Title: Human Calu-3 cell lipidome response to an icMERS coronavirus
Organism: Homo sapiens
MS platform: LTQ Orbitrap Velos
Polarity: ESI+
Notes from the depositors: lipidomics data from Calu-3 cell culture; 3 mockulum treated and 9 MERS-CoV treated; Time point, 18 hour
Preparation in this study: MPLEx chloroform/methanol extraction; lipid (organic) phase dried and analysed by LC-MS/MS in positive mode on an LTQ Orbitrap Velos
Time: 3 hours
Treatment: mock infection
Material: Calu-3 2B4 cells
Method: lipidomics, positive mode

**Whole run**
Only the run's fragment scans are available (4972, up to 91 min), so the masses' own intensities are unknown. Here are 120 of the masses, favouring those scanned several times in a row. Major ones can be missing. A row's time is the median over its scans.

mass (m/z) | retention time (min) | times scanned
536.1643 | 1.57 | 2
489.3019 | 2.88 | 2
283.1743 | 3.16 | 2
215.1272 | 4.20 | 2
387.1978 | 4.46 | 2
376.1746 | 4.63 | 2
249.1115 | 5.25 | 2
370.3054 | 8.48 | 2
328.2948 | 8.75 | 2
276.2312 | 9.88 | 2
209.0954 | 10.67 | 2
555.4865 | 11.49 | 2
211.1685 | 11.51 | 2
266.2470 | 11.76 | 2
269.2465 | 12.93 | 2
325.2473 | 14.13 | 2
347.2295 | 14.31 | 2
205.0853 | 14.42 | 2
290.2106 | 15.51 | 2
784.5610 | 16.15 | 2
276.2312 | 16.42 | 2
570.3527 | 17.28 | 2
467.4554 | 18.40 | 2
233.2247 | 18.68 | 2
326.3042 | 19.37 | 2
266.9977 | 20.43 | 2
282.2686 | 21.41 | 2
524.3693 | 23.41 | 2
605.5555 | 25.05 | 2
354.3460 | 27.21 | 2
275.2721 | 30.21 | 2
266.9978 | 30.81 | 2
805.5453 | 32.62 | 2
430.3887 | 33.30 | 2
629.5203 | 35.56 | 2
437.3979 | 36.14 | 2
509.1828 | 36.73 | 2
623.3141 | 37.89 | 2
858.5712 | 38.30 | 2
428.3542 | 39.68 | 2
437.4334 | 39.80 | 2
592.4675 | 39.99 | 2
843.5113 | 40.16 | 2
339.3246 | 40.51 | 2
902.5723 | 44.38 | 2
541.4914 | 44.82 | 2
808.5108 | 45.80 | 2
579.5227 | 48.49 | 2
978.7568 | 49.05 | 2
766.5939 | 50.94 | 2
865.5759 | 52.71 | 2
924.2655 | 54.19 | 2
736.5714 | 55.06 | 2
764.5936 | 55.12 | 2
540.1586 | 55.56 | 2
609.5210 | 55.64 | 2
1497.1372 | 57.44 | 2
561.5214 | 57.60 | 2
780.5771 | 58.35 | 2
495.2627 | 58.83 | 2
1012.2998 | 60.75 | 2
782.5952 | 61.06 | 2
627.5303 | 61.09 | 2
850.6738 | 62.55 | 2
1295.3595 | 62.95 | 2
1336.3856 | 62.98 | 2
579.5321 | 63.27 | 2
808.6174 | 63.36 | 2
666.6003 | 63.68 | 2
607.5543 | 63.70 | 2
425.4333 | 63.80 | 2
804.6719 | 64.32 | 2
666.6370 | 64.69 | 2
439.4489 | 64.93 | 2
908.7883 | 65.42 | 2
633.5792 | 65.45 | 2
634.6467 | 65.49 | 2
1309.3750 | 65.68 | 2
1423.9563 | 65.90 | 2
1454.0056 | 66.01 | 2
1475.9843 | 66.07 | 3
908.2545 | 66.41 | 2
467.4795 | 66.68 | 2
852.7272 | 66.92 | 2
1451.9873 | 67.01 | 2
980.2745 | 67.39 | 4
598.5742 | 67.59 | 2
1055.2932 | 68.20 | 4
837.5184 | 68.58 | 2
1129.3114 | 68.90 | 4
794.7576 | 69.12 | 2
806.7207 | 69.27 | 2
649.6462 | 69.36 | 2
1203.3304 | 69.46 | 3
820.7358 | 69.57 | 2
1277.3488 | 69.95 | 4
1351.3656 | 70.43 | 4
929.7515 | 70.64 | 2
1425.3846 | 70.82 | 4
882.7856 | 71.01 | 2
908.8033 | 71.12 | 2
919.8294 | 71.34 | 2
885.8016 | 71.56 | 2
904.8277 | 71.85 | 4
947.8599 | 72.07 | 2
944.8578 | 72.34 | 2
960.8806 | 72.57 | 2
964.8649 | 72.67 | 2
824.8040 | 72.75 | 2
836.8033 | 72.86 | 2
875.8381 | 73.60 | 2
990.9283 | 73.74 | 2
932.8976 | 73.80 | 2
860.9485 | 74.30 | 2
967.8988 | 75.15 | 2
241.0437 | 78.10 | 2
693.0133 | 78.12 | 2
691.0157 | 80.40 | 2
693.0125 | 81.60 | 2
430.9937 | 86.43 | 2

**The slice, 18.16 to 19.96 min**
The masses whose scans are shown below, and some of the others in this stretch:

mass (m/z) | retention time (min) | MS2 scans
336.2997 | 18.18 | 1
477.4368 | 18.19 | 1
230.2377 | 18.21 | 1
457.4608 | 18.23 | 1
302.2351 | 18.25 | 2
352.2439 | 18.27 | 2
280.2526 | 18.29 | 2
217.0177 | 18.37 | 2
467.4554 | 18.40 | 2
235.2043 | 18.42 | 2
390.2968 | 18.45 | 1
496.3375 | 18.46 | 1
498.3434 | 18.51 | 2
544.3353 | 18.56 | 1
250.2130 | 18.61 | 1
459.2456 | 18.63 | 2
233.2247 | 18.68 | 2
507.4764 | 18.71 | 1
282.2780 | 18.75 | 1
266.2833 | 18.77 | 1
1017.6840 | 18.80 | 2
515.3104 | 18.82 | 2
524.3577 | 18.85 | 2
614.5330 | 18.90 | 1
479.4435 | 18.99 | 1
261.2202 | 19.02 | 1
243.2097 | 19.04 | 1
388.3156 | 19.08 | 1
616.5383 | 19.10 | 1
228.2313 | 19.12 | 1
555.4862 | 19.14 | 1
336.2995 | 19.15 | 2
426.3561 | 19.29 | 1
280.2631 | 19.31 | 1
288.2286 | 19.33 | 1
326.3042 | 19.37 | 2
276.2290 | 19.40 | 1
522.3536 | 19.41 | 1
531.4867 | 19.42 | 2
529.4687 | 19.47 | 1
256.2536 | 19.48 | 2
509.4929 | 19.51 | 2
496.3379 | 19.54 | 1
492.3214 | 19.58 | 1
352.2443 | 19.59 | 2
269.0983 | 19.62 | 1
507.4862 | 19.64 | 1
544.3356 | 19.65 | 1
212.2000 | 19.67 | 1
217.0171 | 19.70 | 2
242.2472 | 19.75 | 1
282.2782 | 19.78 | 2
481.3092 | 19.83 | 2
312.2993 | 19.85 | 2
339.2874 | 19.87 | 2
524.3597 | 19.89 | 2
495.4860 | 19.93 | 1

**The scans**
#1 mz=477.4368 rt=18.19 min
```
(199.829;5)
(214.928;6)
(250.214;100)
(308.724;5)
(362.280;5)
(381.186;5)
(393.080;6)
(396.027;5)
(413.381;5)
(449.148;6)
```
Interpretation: Best ion formula, uncertain: C28H58N2NaO2+. This ion alone may not settle the call.
Peak formulas, by exact mass:
  250.214 C14H29NNaO+

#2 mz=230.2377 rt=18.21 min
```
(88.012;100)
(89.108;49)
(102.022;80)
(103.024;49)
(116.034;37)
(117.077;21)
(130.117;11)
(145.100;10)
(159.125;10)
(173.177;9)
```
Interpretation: No confident match or formula.

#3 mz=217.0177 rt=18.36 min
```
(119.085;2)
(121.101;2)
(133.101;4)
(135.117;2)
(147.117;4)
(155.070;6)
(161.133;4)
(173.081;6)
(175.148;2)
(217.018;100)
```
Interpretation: Unknown.

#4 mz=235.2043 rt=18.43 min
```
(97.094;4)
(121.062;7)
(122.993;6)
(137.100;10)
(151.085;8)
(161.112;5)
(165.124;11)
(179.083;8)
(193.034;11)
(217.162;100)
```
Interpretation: The ion is C16H27O+. A better scan would help confirm this. Some main peaks are unassigned, so the spectrum may be mixed.

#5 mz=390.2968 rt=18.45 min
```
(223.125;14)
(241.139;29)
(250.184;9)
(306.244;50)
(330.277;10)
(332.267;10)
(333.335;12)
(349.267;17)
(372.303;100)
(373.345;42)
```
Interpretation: Best ion formula, uncertain: C22H41NNaO3+. This ion alone may not settle the call.

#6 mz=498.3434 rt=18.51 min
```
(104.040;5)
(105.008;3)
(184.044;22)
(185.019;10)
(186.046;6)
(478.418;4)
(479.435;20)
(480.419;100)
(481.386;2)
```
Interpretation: Best ion formula, uncertain: C24H51NO7P+. The selected precursor is its M+2 isotope peak.

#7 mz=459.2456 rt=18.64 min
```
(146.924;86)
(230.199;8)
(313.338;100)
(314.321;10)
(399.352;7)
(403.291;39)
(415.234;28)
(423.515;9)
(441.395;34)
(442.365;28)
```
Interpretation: Best ion formula, uncertain: C21H41NaO7P+. A better scan would help confirm this. Some main peaks are unassigned, so the spectrum may be mixed.

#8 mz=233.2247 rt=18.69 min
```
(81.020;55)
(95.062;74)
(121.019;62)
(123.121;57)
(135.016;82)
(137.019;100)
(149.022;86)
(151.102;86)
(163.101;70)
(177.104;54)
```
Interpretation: The ion is C17H29+. A better scan would help confirm this. Some main peaks are unassigned, so the spectrum may be mixed.

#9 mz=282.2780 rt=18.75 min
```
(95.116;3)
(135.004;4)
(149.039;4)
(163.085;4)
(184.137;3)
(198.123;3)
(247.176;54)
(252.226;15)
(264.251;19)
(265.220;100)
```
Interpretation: Best ion formula, uncertain: C18H36NO+. Some main peaks are unassigned, so the spectrum may be mixed.

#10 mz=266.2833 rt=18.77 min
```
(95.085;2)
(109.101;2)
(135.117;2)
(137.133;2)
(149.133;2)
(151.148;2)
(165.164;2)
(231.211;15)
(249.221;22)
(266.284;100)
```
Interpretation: Best ion formula, uncertain: C18H36N+. A better scan would help confirm this.

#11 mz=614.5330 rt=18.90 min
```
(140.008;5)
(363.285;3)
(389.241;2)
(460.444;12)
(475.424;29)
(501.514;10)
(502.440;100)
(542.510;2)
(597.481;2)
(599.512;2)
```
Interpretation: Likely inorganic or metal-containing ion. A better scan would help confirm this.

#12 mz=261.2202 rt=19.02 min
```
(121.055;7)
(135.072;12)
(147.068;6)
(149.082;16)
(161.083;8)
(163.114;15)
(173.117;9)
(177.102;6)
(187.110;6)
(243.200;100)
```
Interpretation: The ion is C18H29O+. A better scan would help confirm this. Some main peaks are unassigned, so the spectrum may be mixed.

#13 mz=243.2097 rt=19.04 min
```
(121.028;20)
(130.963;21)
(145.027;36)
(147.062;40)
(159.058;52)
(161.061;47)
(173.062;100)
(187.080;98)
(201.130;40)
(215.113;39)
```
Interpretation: The ion is C18H27+. A better scan would help confirm this. Some main peaks are unassigned, so the spectrum may be mixed.

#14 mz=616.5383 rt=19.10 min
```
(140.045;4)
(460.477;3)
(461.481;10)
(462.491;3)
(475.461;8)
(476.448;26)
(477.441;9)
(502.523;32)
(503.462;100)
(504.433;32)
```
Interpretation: Ranked ion formulas (unconfirmed): C38H70N3O3+ 0.25.

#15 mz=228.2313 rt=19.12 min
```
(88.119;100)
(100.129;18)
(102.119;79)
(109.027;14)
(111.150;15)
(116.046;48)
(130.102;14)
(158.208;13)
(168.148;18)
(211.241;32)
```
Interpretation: Best ion formula, uncertain: C14H30NO+. Some main peaks are unassigned, so the spectrum may be mixed.

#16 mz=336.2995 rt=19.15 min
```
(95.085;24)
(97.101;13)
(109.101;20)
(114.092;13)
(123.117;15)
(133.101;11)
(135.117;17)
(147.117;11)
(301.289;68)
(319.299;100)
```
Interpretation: C20H38N3O+; most likely C20H37N3O as [M+H]+. No structure assigned. A better scan would help confirm this.
Peak formulas, by exact mass:
  319.299 C20H37N3+•
  147.117 C11H15+ loss of C9H23N3O
  135.117 C10H15+
  133.101 C10H13+
  123.117 C9H15+
  114.092 C6H12NO+
  109.101 C8H13+
  97.101 C7H13+
  95.085 C7H11+

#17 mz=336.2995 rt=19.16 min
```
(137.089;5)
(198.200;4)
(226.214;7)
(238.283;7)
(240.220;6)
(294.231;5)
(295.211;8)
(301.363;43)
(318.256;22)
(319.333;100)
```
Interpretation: Best ion formula, uncertain: C20H38N3O+. A better scan would help confirm this. Some main peaks are unassigned, so the spectrum may be mixed.

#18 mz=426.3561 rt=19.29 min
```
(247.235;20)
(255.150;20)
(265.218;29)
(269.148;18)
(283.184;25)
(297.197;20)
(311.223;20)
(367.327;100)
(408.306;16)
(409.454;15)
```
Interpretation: The ion is C25H48NO4+. A better scan would help confirm this. Some main peaks are unassigned, so the spectrum may be mixed.

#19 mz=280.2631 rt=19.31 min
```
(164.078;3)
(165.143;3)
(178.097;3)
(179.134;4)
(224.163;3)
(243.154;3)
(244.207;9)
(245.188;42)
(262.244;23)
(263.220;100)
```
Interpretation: Best ion formula, uncertain: C18H34NO+. A better scan would help confirm this. Some main peaks are unassigned, so the spectrum may be mixed.

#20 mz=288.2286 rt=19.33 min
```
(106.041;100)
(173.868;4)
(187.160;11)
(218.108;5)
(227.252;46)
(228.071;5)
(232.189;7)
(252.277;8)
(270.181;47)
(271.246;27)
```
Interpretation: The ion is C17H31NNaO+. This ion alone may not settle the call. Some main peaks are unassigned, so the spectrum may be mixed.

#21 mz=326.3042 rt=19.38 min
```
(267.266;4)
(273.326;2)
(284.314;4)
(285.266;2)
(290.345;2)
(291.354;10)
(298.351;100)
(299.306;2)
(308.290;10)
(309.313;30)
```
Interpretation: The ion is C20H40NO2+. Some main peaks are unassigned, so the spectrum may be mixed.

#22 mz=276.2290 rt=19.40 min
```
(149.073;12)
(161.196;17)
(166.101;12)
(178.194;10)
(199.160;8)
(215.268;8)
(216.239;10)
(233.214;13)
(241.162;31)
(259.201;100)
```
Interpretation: The ion is C16H31NNaO+. This ion alone may not settle the call.

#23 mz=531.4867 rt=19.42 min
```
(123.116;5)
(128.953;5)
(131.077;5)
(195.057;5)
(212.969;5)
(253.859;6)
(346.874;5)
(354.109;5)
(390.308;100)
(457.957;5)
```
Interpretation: Best ion formula, uncertain: C34H63N2O2+. A better scan would help confirm this. Some main peaks are unassigned, so the spectrum may be mixed.

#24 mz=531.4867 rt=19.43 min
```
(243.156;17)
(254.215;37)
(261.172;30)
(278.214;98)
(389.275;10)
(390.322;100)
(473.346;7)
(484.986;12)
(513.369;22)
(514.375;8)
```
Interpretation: Best ion formula, uncertain: C34H63N2O2+. A better scan would help confirm this.

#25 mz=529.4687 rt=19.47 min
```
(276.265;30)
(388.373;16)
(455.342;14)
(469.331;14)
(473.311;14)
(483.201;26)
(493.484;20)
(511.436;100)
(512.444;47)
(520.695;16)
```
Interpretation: Best ion formula, uncertain: C32H62N2NaO2+. This ion alone may not settle the call.

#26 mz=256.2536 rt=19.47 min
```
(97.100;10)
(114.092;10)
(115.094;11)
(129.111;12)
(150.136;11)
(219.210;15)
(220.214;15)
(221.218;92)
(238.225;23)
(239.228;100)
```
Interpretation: Losses from the precursor: NH3 to 239.228, H2O + NH3 to 221.218.

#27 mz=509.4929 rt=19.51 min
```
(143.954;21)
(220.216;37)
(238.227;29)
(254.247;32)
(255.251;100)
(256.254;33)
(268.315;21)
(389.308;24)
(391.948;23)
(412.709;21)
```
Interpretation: Best ion formula, uncertain: C32H63N2O2+. The selected precursor is its M+2 isotope peak.

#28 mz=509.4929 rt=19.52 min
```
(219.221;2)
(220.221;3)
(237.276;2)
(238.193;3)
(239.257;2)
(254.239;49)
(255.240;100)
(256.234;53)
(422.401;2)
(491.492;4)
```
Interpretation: Best ion formula, uncertain: C32H63N2O2+. The selected precursor is its M+2 isotope peak.

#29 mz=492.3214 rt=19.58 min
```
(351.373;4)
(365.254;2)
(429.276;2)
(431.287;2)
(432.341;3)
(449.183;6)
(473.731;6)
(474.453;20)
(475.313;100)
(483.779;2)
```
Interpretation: Best ion formula, uncertain: C28H47NO4P+. This ion alone may not settle the call. Some main peaks are unassigned, so the spectrum may be mixed.

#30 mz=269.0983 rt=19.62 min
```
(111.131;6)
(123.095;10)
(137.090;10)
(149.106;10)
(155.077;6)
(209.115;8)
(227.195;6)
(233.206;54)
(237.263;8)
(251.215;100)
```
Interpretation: Best ion formula, uncertain: C17H17OS+. A better scan would help confirm this. Some main peaks are unassigned, so the spectrum may be mixed.

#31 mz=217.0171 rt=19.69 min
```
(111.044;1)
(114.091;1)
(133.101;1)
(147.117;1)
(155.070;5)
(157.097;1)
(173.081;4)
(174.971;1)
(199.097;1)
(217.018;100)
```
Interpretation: Losses from the precursor: C3H6 to 174.971. By mass alone: 111.044 C6H7O2+.

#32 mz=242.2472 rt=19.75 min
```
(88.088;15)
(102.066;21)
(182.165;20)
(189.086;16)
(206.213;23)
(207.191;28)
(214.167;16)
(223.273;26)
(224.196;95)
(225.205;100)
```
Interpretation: Best ion formula, uncertain: C15H32NO+. A better scan would help confirm this. Some main peaks are unassigned, so the spectrum may be mixed.

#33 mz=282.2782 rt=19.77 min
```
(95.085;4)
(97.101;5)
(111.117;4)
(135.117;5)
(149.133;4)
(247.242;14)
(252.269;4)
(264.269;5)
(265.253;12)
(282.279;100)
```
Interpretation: A weak lead: FA 18:1 amide, C18H35NO, [M+H]+.
Peak formulas, by exact mass:
  282.279 C18H36NO+ (precursor)
  265.253 C18H33O+ loss of NH3
  264.269 C18H34N+ loss of H2O
  252.269 C17H34N+ loss of CH2O
  247.242 C18H31+ loss of H2O + NH3
  149.133 C11H17+
  135.117 C10H15+
  111.117 C8H15+ loss of C10H21NO
  97.101 C7H13+ loss of C11H23NO
  95.085 C7H11+ loss of C11H25NO

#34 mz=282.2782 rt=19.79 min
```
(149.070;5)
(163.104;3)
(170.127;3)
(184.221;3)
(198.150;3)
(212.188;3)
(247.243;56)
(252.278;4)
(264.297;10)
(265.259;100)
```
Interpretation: Best ion formula, uncertain: C18H36NO+. Some main peaks are unassigned, so the spectrum may be mixed.

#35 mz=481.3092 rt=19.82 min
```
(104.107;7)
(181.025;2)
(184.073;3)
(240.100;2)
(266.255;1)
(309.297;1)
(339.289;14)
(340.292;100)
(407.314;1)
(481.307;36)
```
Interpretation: Best ion formula, uncertain: C23H47NO7P+. The selected precursor is its M+1 isotope peak.

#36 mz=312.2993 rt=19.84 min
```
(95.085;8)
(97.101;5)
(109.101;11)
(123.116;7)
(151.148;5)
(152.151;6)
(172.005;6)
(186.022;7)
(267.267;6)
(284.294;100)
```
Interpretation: By mass alone: 151.148 C11H19+, 123.116 C9H15+, 109.101 C8H13+, 97.101 C7H13+, 95.085 C7H11+. Ranked ion formulas (unconfirmed): C18H38N3O+ 0.33.

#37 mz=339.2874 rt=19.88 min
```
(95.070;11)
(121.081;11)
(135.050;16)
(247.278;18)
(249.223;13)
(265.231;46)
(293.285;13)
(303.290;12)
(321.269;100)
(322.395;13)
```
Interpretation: The ion is C21H39O3+. A better scan would help confirm this. Some main peaks are unassigned, so the spectrum may be mixed.

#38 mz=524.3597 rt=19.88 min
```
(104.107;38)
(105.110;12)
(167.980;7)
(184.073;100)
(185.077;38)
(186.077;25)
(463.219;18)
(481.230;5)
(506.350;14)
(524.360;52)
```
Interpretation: The ion is C26H53NO7P+. Likely class: Glycerophospholipids. The selected precursor is its M+2 isotope peak.

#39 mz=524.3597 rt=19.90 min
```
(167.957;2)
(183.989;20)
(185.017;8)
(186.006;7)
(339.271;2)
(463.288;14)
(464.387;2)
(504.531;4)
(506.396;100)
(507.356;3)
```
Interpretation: Best ion formula, uncertain: C26H53NO7P+. The selected precursor is its M+2 isotope peak.

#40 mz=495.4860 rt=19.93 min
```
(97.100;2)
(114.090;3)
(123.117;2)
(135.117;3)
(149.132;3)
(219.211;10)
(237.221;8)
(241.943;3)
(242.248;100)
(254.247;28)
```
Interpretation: Best ion formula, uncertain: C31H63N2O2+.
Structure candidates for C31H62N2O2 [M+H]+, most likely first:
  N-[(pentadecanoylamino)methyl]pentadecanamide, CCCCCCCCCCCCCCC(=O)NCNC(=O)CCCCCCCCCCCCCC: 0.24
  not listed: 0.76
Peak formulas, by exact mass:
  254.247 C16H32NO+
  242.248 C15H32NO+
  237.221 C16H29O+
  219.211 C16H27+

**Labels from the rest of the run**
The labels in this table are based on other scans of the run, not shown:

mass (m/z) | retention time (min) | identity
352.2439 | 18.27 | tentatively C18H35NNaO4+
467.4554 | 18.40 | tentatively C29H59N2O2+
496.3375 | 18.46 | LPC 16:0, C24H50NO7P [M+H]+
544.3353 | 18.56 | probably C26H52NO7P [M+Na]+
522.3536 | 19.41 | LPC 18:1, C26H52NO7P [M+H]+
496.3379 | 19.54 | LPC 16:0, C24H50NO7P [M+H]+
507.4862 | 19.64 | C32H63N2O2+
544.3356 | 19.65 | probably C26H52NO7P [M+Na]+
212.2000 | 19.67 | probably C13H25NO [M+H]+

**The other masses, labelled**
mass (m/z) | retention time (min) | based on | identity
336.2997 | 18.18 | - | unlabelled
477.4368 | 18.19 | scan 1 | tentatively C28H58N2NaO2+
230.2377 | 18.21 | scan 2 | unlabelled
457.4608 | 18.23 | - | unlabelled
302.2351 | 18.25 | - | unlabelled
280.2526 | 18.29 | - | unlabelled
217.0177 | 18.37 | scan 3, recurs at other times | unlabelled (perhaps background, or a peak's tail)
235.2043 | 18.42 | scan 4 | probably C16H27O+ (the spectrum may be mixed)
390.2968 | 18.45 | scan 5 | tentatively C22H41NNaO3+
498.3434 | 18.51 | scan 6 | perhaps an isotope peak of C24H51NO7P+
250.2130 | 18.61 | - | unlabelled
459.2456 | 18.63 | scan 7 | tentatively C21H41NaO7P+ (the spectrum may be mixed)
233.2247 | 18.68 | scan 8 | probably C17H29+ (the spectrum may be mixed)
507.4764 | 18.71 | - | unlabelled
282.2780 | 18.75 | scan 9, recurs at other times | tentatively C18H36NO+ (the spectrum may be mixed) (perhaps background, or a peak's tail)
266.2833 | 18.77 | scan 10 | tentatively C18H36N+
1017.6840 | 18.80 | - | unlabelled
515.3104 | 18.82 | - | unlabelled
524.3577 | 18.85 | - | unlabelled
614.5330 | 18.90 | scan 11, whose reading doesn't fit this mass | unlabelled
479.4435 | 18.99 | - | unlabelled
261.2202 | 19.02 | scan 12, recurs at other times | probably C18H29O+ (the spectrum may be mixed) (perhaps background, or a peak's tail)
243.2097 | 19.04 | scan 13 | probably C18H27+ (the spectrum may be mixed)
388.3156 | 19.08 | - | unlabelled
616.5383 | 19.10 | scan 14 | unlabelled
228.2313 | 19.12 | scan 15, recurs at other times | tentatively C14H30NO+ (the spectrum may be mixed) (perhaps background, or a peak's tail)
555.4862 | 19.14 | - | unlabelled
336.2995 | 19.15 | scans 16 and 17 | probably C20H37N3O [M+H]+
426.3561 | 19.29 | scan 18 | probably C25H48NO4+ (the spectrum may be mixed)
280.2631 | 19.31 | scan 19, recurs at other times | tentatively C18H34NO+ (the spectrum may be mixed) (perhaps background, or a peak's tail)
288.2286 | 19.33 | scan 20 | probably C17H31NNaO+ (the spectrum may be mixed)
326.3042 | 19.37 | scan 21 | probably C20H40NO2+ (the spectrum may be mixed)
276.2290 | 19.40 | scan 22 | probably C16H31NNaO+
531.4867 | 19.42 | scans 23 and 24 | tentatively C34H63N2O2+ (the spectrum may be mixed)
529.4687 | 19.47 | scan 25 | tentatively C32H62N2NaO2+
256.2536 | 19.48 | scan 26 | unlabelled
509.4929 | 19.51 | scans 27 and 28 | perhaps an isotope peak of C32H63N2O2+
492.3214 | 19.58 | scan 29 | tentatively C28H47NO4P+ (the spectrum may be mixed)
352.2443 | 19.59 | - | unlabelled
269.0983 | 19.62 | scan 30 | tentatively C17H17OS+ (the spectrum may be mixed)
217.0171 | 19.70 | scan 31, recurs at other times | unlabelled (perhaps background, or a peak's tail)
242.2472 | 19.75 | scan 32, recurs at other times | tentatively C15H32NO+ (the spectrum may be mixed) (perhaps background, or a peak's tail)
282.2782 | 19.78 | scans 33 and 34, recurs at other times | tentatively FA 18:1 amide, C18H35NO [M+H]+, usually a lab contaminant (perhaps background, or a peak's tail)
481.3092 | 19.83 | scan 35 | perhaps an isotope peak of C23H47NO7P+
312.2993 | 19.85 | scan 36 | unlabelled
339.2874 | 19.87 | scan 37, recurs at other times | probably C21H39O3+ (the spectrum may be mixed) (perhaps background, or a peak's tail)
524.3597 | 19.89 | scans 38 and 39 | perhaps an isotope peak of C26H53NO7P+
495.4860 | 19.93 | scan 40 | tentatively C31H63N2O2+